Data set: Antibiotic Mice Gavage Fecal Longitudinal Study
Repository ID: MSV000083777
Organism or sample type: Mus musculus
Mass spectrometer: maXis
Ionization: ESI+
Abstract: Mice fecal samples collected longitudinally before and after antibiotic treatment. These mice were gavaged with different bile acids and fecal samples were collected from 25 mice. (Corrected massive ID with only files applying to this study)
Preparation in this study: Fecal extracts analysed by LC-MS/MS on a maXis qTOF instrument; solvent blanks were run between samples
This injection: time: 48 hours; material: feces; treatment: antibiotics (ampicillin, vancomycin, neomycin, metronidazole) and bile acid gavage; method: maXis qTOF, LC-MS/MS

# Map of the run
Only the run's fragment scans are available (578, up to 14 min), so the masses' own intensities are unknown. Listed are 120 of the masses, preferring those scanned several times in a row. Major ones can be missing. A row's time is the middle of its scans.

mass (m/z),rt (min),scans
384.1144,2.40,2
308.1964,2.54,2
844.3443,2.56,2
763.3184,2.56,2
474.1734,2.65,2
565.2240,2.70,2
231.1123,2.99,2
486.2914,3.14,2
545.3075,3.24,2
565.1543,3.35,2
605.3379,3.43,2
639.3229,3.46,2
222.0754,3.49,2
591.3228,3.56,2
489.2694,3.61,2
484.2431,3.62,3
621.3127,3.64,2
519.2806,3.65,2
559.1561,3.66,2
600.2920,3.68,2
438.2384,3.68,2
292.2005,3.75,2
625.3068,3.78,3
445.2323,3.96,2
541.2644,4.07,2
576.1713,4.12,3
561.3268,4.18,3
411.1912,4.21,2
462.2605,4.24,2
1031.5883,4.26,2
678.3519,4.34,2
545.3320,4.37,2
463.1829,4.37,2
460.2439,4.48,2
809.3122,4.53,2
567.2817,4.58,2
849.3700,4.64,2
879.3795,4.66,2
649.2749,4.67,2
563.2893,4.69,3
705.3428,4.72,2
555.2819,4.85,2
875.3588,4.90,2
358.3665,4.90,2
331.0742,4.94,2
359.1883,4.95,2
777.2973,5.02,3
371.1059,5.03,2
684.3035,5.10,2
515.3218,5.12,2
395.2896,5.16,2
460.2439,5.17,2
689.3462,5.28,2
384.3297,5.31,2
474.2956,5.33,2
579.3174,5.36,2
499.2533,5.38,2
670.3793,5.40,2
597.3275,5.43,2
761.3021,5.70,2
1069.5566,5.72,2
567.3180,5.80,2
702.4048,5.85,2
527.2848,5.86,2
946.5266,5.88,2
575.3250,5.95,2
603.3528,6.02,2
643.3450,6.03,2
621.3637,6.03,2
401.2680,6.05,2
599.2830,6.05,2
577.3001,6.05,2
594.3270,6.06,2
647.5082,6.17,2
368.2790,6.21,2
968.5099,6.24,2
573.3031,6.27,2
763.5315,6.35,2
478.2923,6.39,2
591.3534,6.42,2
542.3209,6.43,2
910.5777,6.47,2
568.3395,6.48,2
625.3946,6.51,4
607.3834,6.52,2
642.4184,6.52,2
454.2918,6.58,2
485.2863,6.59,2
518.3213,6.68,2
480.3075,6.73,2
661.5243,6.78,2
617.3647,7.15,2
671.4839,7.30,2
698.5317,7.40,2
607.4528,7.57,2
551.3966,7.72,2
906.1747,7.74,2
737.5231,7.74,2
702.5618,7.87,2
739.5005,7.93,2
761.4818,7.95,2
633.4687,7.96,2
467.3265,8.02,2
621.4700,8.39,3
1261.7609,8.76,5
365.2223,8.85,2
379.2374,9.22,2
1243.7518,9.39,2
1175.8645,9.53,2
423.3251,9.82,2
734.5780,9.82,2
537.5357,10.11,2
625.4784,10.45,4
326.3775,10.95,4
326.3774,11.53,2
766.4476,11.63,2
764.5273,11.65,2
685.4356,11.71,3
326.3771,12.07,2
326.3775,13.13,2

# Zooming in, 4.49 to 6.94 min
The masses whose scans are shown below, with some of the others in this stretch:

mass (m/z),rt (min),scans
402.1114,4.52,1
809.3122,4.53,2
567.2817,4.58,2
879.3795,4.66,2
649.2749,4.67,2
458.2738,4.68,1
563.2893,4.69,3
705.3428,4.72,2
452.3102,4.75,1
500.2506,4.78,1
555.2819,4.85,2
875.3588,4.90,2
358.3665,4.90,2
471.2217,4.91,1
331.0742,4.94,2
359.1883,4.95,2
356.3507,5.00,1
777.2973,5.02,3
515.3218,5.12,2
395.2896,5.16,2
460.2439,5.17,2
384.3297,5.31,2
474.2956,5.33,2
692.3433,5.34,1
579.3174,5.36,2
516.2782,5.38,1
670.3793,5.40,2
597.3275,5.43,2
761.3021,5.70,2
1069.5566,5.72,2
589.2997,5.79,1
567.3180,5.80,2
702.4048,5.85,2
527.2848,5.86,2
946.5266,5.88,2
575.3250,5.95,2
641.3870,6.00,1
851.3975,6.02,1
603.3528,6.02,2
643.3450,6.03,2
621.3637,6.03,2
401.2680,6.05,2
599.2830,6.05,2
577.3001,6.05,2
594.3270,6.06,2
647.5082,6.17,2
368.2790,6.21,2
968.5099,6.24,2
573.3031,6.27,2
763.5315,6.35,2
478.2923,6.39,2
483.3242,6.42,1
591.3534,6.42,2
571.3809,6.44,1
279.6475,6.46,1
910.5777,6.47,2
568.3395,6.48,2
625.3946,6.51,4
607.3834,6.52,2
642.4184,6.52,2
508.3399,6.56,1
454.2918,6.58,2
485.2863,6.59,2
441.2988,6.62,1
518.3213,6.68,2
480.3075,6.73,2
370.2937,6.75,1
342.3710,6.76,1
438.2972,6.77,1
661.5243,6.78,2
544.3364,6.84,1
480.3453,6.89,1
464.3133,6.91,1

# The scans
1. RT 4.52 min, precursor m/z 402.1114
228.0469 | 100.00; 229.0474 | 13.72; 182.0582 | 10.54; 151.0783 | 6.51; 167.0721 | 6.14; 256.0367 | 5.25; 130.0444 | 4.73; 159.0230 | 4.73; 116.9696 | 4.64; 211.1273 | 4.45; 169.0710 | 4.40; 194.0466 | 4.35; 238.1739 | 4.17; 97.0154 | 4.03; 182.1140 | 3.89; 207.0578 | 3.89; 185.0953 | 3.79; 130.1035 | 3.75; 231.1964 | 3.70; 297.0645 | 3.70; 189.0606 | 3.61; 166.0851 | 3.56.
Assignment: Candidate ion formulas, none certain: C19H20N3O5S+ 0.75. If right, neutral C19H19N3O5S, [M+H]+. Assuming C19H20N3O5S+: assigned ions: 256.0367 C9H10N3O4S+, 228.0469 C13H10NOS+, 182.0582 C4H12N3O3S+.

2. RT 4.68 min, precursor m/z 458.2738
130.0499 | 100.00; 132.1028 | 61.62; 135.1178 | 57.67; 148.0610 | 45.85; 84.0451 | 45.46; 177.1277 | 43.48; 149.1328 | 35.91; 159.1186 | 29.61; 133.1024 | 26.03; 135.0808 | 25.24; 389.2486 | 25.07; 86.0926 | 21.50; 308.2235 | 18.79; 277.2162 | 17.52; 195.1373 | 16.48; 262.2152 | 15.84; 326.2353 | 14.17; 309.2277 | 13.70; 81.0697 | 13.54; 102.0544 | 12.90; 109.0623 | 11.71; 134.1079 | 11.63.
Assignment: Composition C23H40NO8+; not identified further. Class: Carboxylic acids and derivatives. A better scan would help confirm this.
Peak formulas, by exact mass:
  81.0697: C6H9+
  84.0451: C4H6NO+
  102.0544: C4H8NO2+
  130.0499: C5H8NO3+
  135.0808: C9H11O+
  148.0610: C5H10NO4+
  149.1328: C11H17+
  177.1277: C12H17O+
  195.1373: C12H19O2+
  262.2152: C17H28NO+
  277.2162: C18H29O2+
  309.2277: C15H33O6+

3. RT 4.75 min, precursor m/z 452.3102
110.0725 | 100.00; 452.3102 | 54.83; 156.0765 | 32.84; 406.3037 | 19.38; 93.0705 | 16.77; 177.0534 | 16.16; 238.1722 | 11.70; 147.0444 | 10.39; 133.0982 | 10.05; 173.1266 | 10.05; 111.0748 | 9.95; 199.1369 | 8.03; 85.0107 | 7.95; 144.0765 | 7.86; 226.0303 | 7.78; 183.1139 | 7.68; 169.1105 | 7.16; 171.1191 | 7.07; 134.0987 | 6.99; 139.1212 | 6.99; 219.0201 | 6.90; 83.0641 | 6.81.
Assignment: Ion C24H42N3O5+, likely [M+H]+ of C24H41N3O5; structure open. A better scan would help confirm this.
Peak formulas, by exact mass:
  93.0705: C7H9+
  144.0765: C5H10N3O2+
  147.0444: C9H7O2+
  156.0765: C6H10N3O2+
  177.0534: C10H9O3+
  238.1722: C18H22+•
  406.3037: C23H40N3O3+
  452.3102: C24H42N3O5+ precursor

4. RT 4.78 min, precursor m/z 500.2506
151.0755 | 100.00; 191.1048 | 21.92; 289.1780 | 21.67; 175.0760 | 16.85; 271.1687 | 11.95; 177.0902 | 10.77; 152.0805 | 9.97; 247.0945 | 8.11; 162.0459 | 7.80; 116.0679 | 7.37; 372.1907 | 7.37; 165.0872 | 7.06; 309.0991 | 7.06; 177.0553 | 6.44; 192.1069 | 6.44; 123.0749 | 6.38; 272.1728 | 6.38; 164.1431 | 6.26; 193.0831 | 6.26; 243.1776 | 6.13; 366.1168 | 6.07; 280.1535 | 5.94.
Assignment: Ion C24H38NO10+, likely [M+NH4]+ of C24H34O10; structure open. A better scan would help confirm this.
Peak formulas, by exact mass:
  151.0755: C9H11O2+
  164.1431: C11H18N+
  177.0902: C11H13O2+
  247.0945: C14H15O4+
  271.1687: C18H23O2+
  280.1535: C15H22NO4+
  289.1780: C18H25O3+

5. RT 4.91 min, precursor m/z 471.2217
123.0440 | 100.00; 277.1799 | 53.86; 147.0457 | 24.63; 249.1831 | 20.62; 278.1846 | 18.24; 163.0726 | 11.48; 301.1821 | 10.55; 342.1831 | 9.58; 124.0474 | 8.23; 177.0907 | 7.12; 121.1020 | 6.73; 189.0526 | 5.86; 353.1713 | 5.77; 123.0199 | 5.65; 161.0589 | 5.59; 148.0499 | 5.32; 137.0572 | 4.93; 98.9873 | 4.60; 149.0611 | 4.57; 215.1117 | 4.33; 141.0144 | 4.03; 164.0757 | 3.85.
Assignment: Tentative composition C23H35O10+. A better scan would help confirm this.
Peak formulas, by exact mass:
  123.0440: C7H7O2+
  161.0589: C10H9O2+
  177.0907: C11H13O2+
  249.1831: C16H25O2+
  277.1799: C17H25O3+
Chance of each structure for C23H34O10 [M+H]+:
  CCCCCC(O)CC(=O)CCc1ccc(OC2OC(C(=O)O)C(O)C(O)C2O)c(OC)c1: 17%
  none of these: 83%

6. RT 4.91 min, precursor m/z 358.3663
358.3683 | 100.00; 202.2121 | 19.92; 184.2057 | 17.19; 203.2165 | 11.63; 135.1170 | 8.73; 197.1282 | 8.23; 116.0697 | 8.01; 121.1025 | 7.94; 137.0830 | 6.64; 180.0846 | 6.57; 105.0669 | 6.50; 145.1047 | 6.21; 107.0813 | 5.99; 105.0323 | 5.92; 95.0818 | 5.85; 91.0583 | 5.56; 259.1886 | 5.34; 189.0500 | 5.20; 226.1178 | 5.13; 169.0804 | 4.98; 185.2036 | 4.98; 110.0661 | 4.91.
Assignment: Composition C22H48NO2+; not identified further. A better scan would help confirm this.

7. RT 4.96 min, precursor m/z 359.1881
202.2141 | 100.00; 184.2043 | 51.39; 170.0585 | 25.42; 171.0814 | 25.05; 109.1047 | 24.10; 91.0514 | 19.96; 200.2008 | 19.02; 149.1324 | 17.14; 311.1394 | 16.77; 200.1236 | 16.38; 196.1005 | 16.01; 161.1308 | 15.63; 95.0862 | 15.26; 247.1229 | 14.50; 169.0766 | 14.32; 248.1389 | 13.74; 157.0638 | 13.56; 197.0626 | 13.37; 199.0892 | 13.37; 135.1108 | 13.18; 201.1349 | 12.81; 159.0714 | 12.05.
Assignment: Tentative composition C19H24FN4O2+. A better scan would help confirm this.

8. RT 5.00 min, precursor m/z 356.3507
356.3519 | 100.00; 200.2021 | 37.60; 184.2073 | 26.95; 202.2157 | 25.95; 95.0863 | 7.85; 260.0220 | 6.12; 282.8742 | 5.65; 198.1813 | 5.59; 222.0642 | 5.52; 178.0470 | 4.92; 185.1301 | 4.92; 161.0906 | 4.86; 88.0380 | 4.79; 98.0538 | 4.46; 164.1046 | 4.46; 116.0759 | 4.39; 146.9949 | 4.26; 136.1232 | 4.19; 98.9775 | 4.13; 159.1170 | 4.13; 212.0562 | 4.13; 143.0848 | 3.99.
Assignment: Tentative composition C22H46NO2+. A better scan would help confirm this.

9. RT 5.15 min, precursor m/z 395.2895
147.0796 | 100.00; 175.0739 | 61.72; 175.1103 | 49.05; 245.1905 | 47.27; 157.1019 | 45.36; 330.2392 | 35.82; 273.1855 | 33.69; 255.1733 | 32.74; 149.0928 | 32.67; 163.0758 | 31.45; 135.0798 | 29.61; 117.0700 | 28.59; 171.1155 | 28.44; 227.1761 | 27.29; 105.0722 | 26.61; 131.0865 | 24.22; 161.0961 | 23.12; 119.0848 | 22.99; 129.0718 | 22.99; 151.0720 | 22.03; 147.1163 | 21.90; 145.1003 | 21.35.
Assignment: Low-mass fragments fit 147.1163 C11H15+, 145.1003 C11H13+, 119.0848 C9H11+, 117.0700 C9H9+.

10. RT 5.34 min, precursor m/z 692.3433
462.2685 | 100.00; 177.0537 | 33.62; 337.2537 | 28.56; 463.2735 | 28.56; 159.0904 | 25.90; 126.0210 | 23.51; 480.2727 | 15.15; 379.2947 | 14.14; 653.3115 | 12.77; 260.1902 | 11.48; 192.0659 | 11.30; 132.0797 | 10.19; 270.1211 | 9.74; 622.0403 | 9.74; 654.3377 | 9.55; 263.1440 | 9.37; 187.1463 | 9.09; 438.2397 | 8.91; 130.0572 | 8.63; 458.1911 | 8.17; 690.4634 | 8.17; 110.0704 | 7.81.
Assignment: Tentative composition C36H54NO10S+. A better scan would help confirm this.
Peak formulas, by exact mass:
  126.0210: C2H8NO3S+
  132.0797: C9H10N+
  177.0537: C10H9O3+
  192.0659: C10H10NO3+

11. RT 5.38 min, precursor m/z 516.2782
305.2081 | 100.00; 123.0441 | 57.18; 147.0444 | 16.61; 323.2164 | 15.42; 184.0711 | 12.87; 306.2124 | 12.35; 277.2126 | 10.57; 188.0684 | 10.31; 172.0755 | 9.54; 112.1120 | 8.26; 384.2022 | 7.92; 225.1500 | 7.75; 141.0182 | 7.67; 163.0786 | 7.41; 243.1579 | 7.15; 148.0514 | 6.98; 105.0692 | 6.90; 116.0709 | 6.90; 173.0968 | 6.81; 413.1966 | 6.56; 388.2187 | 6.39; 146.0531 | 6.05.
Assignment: Composition C25H42NO10+; not identified further. A better scan would help confirm this.

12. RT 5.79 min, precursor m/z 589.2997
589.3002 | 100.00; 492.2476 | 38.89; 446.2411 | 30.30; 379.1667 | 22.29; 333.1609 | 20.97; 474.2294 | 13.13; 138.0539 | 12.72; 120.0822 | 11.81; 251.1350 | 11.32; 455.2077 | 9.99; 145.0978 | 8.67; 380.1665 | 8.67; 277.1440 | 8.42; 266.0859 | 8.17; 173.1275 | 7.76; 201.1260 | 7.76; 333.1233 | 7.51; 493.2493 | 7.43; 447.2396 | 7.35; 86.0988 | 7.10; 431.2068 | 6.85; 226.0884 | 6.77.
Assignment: Unassigned.

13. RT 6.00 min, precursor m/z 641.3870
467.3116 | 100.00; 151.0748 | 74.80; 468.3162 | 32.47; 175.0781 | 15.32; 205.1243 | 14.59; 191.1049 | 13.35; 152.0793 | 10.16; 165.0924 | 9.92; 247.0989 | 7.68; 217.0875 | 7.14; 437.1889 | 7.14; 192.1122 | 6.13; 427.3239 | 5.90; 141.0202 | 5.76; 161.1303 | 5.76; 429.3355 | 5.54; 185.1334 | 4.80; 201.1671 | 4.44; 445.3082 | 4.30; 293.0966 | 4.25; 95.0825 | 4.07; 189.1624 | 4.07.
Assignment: Tentative composition C34H57O11+. A better scan would help confirm this. Some main peaks are unassigned, so the spectrum may be mixed.

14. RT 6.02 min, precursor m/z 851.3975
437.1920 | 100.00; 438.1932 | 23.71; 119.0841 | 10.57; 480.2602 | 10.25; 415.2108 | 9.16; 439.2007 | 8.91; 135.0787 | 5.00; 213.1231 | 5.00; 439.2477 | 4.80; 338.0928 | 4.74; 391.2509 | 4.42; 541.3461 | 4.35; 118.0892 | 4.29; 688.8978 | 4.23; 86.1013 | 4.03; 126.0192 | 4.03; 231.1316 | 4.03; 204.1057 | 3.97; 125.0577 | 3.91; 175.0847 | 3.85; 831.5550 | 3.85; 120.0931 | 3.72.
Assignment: Tentative composition C48H60NaO12+. A better scan would help confirm this.
Peak formulas, by exact mass:
  213.1231: C13H18NaO+
  415.2108: C24H31O6+
  439.2007: C31H28NaO+
  439.2477: C27H35O5+
  480.2602: C31H37NaO3+•

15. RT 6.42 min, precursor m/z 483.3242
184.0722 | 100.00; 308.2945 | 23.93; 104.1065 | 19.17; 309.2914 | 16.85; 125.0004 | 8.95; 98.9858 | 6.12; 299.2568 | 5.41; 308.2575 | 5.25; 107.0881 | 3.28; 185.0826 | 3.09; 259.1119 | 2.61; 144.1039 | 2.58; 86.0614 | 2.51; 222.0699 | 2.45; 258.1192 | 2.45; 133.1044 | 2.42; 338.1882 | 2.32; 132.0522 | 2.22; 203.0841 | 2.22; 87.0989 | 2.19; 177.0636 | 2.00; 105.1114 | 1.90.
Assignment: Low-mass fragments fit 104.1065 C5H14NO+. Possible markers: 104.1065 (choline). Candidate ion formulas, none certain: C26H47N2O4S+ 0.10.

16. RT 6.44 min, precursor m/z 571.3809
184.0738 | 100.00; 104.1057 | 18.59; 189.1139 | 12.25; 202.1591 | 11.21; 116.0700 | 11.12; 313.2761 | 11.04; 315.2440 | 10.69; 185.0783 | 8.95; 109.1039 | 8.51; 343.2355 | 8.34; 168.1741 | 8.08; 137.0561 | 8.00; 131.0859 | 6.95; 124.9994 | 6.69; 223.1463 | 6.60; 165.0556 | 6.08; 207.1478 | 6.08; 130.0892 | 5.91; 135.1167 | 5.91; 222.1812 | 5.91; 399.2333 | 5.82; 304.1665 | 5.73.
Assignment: Low-mass fragments fit 168.1741 C11H22N+, 135.1167 C10H15+, 131.0859 C10H11+, 116.0700 C5H10NO2+.

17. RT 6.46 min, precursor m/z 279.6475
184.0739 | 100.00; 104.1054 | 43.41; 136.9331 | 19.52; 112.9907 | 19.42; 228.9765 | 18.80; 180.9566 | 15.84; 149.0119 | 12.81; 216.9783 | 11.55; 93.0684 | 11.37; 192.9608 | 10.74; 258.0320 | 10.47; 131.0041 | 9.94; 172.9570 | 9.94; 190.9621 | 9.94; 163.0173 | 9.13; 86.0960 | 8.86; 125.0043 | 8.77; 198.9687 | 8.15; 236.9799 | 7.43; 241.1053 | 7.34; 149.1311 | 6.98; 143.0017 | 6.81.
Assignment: Unassigned.

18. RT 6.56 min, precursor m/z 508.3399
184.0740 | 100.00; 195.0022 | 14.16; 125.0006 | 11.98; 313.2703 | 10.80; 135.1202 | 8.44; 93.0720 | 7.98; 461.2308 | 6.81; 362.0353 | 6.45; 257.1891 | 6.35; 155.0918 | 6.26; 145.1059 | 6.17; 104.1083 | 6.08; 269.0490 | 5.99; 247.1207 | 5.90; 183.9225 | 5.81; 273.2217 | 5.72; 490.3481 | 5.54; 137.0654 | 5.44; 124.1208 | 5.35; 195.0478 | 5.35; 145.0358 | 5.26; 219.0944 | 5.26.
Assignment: Likely the lipid LPC 17:1 (C25H50NO7P, [M+H]+).
Peak formulas, by exact mass:
  257.1891: C18H25O+
  273.2217: C19H29O+

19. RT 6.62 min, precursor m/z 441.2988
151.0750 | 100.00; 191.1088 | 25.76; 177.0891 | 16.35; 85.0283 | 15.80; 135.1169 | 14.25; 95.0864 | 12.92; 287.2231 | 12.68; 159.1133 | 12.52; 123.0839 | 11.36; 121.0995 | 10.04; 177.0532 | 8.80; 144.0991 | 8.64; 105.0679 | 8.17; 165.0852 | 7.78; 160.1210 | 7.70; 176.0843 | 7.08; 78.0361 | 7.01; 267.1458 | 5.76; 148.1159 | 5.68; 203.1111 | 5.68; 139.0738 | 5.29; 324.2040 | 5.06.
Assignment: Tentative composition C28H41O4+.
Peak formulas, by exact mass:
  85.0283: C4H5O2+
  135.1169: C10H15+
  151.0750: C9H11O2+
  177.0532: C10H9O3+
Chance of each structure for C28H40O4 [M+H]+:
  13'-carboxy-gamma-tocotrienol, CC(=CCCC(C)=CCCC1(C)CCc2cc(O)c(C)c(C)c2O1)CCC=C(C)C(=O)O: 14%
  CC(=CCCC(C)=CCCC1(C)CCc2c(C)c(O)cc(C)c2O1)CCC=C(C)C(=O)O: 6%
  none of these: 80%

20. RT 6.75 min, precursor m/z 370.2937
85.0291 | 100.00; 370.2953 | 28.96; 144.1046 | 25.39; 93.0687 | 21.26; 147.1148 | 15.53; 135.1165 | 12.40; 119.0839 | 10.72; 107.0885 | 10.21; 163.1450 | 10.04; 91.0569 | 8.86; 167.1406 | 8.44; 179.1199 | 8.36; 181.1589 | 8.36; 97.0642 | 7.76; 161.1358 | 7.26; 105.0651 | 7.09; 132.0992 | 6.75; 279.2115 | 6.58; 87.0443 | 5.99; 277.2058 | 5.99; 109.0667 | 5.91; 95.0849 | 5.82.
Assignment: Composition C21H40NO4+; not identified further.
Peak formulas, by exact mass:
  85.0291: C4H5O2+
  87.0443: C4H7O2+
  93.0687: C7H9+
  95.0849: C7H11+
  97.0642: C6H9O+
  135.1165: C10H15+
  181.1589: C12H21O+
  370.2953: C21H40NO4+ precursor

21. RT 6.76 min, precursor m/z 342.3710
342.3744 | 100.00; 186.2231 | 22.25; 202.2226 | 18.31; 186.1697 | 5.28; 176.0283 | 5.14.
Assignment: Tentative composition C22H48NO+. A better scan would help confirm this.

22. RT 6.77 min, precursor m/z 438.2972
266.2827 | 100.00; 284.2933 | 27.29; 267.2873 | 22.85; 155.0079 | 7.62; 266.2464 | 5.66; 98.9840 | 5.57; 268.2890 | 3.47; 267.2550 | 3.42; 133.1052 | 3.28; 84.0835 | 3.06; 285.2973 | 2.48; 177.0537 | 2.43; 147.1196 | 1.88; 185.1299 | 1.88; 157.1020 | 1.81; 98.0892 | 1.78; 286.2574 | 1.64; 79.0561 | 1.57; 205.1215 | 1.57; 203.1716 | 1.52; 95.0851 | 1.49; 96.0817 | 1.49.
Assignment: Ion C21H45NO6P+, likely [M+H]+ of C21H44NO6P; structure open. Class: Glycerophospholipids.
Peak formulas, by exact mass:
  98.9840: H4O4P+
  266.2464: C17H32NO+
  266.2827: C18H36N+
  284.2933: C18H38NO+

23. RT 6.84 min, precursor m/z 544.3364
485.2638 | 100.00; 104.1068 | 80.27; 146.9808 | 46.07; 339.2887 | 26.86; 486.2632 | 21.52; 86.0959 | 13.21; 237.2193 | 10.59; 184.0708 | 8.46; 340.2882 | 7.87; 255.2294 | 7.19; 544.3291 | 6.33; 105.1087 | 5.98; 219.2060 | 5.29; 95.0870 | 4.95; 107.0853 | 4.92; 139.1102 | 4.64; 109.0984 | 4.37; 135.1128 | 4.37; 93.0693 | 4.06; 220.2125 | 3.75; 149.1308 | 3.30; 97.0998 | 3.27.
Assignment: Level 3: C26H52NO7P | [M+Na]+ | LPC 18:1 or isomer. Double-bond position and branching are not determined. Class: lysophosphatidylcholine.
Peak formulas, by exact mass:
  86.0959: C5H12N+
  104.1068: C5H14NO+
  146.9808: C2H5NaO4P+
  339.2887: C21H39O3+
  485.2638: C23H43NaO7P+

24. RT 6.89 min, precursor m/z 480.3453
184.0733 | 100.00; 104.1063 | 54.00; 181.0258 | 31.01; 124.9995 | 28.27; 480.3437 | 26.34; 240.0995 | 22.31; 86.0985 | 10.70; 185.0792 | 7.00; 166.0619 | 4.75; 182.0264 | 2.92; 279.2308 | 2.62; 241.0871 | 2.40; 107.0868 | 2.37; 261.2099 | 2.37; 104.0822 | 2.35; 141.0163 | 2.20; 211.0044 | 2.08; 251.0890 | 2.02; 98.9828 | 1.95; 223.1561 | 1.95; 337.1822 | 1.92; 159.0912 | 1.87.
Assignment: Composition C24H51NO6P+; not identified further. Class: Glycerophospholipids.
Peak formulas, by exact mass:
  104.1063: C5H14NO+
  124.9995: C2H6O4P+
  166.0619: C5H13NO3P+
  181.0258: C5H10O5P+
  184.0733: C5H15NO4P+
  240.0995: C8H19NO5P+
  480.3437: C24H51NO6P+ precursor

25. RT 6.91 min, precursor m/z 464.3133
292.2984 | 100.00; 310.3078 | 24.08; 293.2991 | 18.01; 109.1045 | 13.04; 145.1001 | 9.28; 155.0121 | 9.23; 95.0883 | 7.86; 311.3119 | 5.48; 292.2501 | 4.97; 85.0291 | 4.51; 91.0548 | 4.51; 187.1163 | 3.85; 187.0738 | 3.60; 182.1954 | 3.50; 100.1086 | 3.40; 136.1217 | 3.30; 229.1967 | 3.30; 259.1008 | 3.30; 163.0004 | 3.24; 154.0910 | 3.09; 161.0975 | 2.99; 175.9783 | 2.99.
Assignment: Ion C23H47NO6P+, likely [M+H]+ of C23H46NO6P; structure open. Class: Glycerophospholipids.
Peak formulas, by exact mass:
  85.0291: C4H5O2+
  91.0548: C7H7+
  145.1001: C11H13+
  292.2984: C20H38N+
  310.3078: C20H40NO+
Chance of each structure for C23H46NO6P [M+H]+:
  CCCCCC=CCC=CCCCCCCCCNCCOP(=O)(O)OCC(O)CO (in silico): 14%
  none of these: 86%

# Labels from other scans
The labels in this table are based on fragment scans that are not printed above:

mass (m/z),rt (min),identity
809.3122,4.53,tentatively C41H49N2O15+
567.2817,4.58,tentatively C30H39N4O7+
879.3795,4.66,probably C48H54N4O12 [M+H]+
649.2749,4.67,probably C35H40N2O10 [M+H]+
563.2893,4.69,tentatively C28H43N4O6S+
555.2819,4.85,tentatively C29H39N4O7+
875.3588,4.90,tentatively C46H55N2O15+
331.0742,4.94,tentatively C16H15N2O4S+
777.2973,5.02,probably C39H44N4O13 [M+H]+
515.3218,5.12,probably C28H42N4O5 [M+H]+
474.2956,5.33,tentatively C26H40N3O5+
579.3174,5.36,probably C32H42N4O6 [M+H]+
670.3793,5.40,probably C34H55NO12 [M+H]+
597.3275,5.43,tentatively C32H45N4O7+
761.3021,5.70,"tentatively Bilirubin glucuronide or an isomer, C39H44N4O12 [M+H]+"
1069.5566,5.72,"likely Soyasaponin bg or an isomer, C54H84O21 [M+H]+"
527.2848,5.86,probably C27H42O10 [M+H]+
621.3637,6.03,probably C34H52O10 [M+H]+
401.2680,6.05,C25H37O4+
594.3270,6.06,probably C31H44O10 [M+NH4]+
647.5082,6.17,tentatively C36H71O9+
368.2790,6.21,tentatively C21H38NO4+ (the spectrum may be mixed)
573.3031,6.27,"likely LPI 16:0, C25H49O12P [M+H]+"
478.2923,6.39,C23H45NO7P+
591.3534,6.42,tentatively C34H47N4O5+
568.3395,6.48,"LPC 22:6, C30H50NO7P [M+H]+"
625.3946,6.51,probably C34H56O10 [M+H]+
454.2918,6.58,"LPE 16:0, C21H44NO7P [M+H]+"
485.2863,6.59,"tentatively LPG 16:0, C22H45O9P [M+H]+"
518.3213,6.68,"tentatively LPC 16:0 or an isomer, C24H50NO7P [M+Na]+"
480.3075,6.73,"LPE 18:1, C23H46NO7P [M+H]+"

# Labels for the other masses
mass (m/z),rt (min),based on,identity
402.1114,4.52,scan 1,unlabelled
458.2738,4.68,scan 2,probably C23H40NO8+
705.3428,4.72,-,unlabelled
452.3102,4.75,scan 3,probably C24H41N3O5 [M+H]+
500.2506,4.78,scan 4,probably C24H34O10 [M+NH4]+
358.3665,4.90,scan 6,probably C22H48NO2+
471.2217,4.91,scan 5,tentatively C23H35O10+
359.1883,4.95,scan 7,tentatively C19H24FN4O2+
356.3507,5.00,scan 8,tentatively C22H46NO2+
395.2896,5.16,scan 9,unlabelled
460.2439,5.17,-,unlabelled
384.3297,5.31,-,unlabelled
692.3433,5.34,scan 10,tentatively C36H54NO10S+
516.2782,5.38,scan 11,probably C25H42NO10+
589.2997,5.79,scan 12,unlabelled
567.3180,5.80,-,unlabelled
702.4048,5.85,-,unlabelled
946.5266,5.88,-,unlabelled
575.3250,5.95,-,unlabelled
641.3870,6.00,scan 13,tentatively C34H57O11+ (the spectrum may be mixed)
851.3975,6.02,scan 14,tentatively C48H60NaO12+
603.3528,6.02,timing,probably [M+H-H2O]+ of the molecule that gives 621.3637 (C34H52O10)
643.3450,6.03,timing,probably [M+Na]+ of the molecule that gives 621.3637 (C34H52O10)
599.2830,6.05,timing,probably [M+Na]+ of the molecule that gives 594.3270 (C31H44O10)
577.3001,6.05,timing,probably [M+H]+ of the molecule that gives 594.3270 (C31H44O10)
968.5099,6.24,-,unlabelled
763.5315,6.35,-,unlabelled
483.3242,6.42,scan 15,unlabelled
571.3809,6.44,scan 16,unlabelled
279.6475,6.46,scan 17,unlabelled
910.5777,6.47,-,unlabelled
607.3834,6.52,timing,probably [M+H-H2O]+ of the molecule that gives 625.3946 (C34H56O10)
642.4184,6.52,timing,probably [M+NH4]+ of the molecule that gives 625.3946 (C34H56O10)
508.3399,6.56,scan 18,"likely LPC 17:1, C25H50NO7P [M+H]+"
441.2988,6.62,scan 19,tentatively C28H41O4+
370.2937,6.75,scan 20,C21H40NO4+
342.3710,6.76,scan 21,tentatively C22H48NO+
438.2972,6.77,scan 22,probably C21H44NO6P [M+H]+
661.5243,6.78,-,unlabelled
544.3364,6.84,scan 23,"tentatively LPC 18:1 or an isomer, C26H52NO7P [M+Na]+"
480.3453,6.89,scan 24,C24H51NO6P+
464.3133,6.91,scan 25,probably C23H46NO6P [M+H]+

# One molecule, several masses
- At 6.03 min, 3 masses probably come from one molecule, C34H52O10: 621.3637 [M+H]+, 643.3450 [M+Na]+ and 603.3528 [M+H-H2O]+.
- At 6.06 min, 3 masses probably come from one molecule, C31H44O10: 594.3270 [M+NH4]+, 577.3001 [M+H]+ and 599.2830 [M+Na]+.
- At 6.51 min, 3 masses probably come from one molecule, C34H56O10: 625.3946 [M+H]+, 642.4184 [M+NH4]+ and 607.3834 [M+H-H2O]+.